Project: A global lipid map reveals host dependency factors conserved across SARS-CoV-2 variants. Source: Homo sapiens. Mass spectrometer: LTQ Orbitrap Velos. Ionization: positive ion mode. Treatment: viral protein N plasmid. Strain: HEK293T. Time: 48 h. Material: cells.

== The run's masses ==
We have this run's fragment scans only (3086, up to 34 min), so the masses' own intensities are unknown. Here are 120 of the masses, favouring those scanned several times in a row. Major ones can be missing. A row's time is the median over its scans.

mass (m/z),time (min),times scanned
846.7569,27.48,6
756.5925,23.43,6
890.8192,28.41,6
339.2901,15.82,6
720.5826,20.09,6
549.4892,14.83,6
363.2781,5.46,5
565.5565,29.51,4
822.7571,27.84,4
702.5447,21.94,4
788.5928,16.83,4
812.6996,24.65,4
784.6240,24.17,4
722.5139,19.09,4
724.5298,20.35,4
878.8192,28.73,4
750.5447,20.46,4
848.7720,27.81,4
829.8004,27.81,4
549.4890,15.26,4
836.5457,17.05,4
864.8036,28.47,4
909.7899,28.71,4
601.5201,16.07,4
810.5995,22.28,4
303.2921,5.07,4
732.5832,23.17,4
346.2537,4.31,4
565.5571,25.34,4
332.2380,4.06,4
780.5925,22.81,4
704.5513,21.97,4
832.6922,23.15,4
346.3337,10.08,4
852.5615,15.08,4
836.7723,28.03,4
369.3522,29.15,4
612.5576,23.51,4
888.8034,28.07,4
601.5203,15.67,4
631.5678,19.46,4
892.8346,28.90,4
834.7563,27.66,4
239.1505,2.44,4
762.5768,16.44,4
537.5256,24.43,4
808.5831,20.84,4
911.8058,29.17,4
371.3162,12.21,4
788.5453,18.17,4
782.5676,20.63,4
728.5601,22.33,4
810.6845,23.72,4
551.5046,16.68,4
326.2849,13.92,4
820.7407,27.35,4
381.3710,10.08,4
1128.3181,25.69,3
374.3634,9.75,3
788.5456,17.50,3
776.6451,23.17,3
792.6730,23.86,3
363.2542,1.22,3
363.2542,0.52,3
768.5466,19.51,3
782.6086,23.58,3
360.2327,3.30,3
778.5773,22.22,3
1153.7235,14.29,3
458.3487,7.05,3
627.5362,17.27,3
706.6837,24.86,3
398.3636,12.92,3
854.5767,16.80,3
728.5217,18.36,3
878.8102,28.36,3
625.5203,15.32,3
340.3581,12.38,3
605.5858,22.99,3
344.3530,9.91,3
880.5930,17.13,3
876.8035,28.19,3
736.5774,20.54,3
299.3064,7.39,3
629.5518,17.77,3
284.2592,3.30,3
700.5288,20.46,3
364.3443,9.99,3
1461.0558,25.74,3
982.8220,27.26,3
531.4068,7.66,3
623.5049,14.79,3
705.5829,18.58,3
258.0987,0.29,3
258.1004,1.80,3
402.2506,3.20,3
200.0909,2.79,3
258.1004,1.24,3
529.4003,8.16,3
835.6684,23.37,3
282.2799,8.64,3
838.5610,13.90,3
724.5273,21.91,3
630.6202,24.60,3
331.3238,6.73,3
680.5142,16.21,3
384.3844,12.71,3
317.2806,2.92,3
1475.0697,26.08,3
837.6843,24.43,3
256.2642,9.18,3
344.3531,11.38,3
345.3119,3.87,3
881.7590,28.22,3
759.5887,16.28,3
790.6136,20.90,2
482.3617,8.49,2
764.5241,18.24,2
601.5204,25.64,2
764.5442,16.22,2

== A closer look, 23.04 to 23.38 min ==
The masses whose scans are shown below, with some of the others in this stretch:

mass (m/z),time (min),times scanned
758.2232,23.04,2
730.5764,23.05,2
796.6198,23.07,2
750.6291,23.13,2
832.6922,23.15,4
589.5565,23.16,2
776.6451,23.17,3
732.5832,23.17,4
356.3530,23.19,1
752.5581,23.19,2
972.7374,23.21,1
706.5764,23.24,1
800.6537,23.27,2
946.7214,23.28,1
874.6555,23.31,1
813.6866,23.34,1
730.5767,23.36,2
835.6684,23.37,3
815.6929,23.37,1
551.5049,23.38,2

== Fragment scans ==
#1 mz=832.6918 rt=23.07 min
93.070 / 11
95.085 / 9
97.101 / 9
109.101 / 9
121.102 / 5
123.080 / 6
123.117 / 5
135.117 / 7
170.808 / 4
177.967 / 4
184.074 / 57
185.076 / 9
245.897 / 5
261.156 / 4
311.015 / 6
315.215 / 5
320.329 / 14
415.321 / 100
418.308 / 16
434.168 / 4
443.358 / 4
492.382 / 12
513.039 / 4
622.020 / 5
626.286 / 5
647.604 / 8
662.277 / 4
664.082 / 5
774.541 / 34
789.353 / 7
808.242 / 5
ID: Fragments with one fitting formula: 135.117 C10H15+, 121.102 C9H13+, 109.101 C8H13+, 97.101 C7H13+, 95.085 C7H11+, 93.070 C7H9+. No formula scored well. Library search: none.

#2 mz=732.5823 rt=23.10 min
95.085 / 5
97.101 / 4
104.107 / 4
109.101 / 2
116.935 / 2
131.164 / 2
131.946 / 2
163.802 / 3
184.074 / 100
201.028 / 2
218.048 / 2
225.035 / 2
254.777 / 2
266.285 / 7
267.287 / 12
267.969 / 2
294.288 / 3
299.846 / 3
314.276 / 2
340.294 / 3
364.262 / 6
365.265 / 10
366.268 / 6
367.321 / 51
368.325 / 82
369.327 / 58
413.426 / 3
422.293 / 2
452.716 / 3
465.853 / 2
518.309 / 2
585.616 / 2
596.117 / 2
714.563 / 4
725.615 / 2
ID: Ion formula probably C41H81NO7P+. What was isolated is the M+2 isotope of that ion.

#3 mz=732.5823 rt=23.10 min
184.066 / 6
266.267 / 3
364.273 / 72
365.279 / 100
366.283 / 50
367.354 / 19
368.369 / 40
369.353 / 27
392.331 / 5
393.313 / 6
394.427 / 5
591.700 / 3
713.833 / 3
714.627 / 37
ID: Ion formula probably C41H81NO7P+. What was isolated is the M+2 isotope of that ion.

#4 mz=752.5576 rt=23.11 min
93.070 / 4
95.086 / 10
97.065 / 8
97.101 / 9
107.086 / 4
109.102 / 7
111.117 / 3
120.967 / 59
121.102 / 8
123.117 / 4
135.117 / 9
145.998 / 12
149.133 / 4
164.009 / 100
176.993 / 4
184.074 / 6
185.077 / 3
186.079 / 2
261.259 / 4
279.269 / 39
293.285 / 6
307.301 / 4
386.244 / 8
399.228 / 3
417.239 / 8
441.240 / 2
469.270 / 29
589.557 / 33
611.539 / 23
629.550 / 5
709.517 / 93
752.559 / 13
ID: Ion formula probably C41H80NNaO7P+. Likely class: Glycerophospholipids. This scan alone may not settle the call.
Peak assignments: m/z 95.086 C7H11+; m/z 97.065 C6H9O+; m/z 97.101 C7H13+; m/z 107.086 C8H11+; m/z 109.102 C8H13+; m/z 121.102 C9H13+; m/z 135.117 C10H15+; m/z 145.998 C2H6NNaO3P+; m/z 149.133 C11H17+; m/z 164.009 C2H8NNaO4P+; m/z 261.259 C19H33+; m/z 279.269 C19H35O+; m/z 293.285 C20H37O+; m/z 386.244 C18H38NNaO4P+; m/z 417.239 C19H39NaO6P+; m/z 469.270 C23H43NaO6P+; m/z 589.557 C39H73O3+; m/z 611.539 C39H72NaO3+; m/z 629.550 C39H74NaO4+; m/z 709.517 C39H75NaO7P+ loss of C2H5N; m/z 752.559 C41H80NNaO7P+ precursor

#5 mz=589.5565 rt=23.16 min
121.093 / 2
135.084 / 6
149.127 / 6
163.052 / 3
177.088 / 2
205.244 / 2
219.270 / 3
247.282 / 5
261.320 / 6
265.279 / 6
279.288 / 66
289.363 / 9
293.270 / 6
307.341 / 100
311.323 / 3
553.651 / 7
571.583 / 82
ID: Ion formula probably C39H73O3+. This scan alone may not settle the call. Much of the strong signal is not assigned to this ion.

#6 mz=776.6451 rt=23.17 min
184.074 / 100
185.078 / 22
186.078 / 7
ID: Probably PC O-36:1, C44H88NO7P, as [M+H]+. What was isolated is the M+2 isotope of that ion.

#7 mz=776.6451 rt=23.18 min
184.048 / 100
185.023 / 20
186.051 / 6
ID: Ion formula probably C44H89NO7P+. What was isolated is the M+2 isotope of that ion.

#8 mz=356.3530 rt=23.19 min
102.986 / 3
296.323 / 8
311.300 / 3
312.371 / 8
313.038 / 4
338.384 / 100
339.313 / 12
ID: Ion formula C22H46NO2+; adduct and structure open. This scan alone may not settle the call. Much of the strong signal is not assigned to this ion.

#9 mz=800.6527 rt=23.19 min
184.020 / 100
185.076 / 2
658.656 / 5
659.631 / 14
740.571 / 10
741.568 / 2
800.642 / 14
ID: Ion formula probably C46H91NO7P+. This scan alone may not settle the call. Much of the strong signal is not assigned to this ion.

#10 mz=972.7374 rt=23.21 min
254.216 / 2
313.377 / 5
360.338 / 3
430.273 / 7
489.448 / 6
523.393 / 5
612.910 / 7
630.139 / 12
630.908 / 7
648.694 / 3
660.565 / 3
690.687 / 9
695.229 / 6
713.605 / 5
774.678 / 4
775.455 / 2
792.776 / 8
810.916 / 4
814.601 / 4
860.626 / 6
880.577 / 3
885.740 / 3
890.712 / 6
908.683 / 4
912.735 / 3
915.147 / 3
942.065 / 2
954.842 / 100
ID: Ion formula probably C54H102NO13+. This scan alone may not settle the call.

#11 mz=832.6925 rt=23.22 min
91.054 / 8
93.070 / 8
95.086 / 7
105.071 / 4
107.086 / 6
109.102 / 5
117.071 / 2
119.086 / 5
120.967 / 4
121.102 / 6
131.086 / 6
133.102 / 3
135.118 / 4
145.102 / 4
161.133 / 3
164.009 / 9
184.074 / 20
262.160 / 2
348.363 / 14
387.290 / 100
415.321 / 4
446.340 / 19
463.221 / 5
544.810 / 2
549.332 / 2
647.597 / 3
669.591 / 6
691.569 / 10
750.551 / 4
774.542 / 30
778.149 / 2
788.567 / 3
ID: Fragments with one fitting formula: 131.086 C10H11+, 121.102 C9H13+, 107.086 C8H11+, 95.086 C7H11+, 93.070 C7H9+, 91.054 C7H7+. No formula scored well. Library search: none.

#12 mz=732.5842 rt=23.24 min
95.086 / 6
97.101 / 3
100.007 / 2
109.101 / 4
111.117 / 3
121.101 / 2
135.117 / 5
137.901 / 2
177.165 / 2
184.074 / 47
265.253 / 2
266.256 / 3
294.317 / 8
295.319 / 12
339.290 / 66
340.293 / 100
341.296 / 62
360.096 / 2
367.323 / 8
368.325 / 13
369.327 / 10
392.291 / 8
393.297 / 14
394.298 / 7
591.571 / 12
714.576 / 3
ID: Ion formula probably C41H81NO7P+. What was isolated is the M+2 isotope of that ion.

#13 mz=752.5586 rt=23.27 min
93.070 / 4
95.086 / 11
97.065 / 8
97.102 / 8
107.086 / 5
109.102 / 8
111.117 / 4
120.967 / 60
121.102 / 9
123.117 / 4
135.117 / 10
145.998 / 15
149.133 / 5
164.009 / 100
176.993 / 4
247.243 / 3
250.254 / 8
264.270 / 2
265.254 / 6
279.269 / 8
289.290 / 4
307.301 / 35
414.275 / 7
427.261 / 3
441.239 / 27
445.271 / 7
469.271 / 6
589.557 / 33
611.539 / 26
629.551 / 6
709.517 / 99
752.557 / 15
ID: Ion formula probably C41H80NNaO7P+. This scan alone may not settle the call.
Peak assignments: m/z 95.086 C7H11+; m/z 97.065 C6H9O+; m/z 97.102 C7H13+; m/z 107.086 C8H11+; m/z 109.102 C8H13+; m/z 121.102 C9H13+; m/z 123.117 C9H15+; m/z 135.117 C10H15+; m/z 145.998 C2H6NNaO3P+; m/z 149.133 C11H17+; m/z 164.009 C2H8NNaO4P+; m/z 176.993 C3H7NaO5P+; m/z 250.254 C17H32N+; m/z 265.254 C18H33O+; m/z 279.269 C19H35O+; m/z 289.290 C21H37+; m/z 307.301 C21H39O+; m/z 414.275 C20H42NNaO4P+; m/z 441.239 C21H39NaO6P+; m/z 445.271 C21H43NaO6P+; m/z 469.271 C23H43NaO6P+; m/z 589.557 C39H73O3+; m/z 611.539 C39H72NaO3+; m/z 629.551 C39H74NaO4+; m/z 709.517 C39H75NaO7P+ loss of C2H5N; m/z 752.557 C41H80NNaO7P+ precursor

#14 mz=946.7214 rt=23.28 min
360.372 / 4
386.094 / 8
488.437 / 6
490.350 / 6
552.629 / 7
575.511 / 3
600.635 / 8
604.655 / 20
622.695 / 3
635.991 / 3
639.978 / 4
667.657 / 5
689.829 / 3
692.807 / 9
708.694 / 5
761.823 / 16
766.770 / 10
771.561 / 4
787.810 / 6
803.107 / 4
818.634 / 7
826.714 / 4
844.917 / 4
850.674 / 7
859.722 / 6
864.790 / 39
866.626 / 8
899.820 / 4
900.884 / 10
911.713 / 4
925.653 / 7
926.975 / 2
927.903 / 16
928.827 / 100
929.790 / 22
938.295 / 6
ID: Ion formula probably C52H100NO13+. This scan alone may not settle the call.

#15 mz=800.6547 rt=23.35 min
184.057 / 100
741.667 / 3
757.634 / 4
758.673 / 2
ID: Ion formula probably C46H91NO7P+.

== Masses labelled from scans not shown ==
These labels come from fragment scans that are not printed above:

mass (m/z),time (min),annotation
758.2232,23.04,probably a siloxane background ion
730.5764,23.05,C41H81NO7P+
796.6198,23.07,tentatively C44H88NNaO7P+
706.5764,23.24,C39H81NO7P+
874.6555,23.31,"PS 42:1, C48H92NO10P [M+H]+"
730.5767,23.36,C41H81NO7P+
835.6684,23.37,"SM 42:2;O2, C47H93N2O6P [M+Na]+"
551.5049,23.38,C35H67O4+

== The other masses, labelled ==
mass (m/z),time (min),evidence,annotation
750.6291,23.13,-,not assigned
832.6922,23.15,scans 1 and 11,not assigned
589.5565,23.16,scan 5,tentatively C39H73O3+ (the spectrum may be mixed)
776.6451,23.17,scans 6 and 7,perhaps an isotope peak of C44H89NO7P+
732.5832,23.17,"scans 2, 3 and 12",perhaps an isotope peak of C41H81NO7P+
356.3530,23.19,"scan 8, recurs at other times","probably C22H46NO2+ (the spectrum may be mixed) (perhaps background, or a peak's tail)"
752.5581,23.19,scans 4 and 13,tentatively C41H80NNaO7P+
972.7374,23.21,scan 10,tentatively C54H102NO13+
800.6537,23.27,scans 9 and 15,tentatively C46H91NO7P+ (the spectrum may be mixed)
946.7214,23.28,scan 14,tentatively C52H100NO13+
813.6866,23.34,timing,probably [M+H]+ of the molecule that gives 835.6684 (SM 42:2;O2)
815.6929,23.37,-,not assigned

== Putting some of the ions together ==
- At 23.37 min, 2 masses probably come from one molecule, SM 42:2;O2 (C47H93N2O6P): 835.6684 [M+Na]+ and 813.6866 [M+H]+.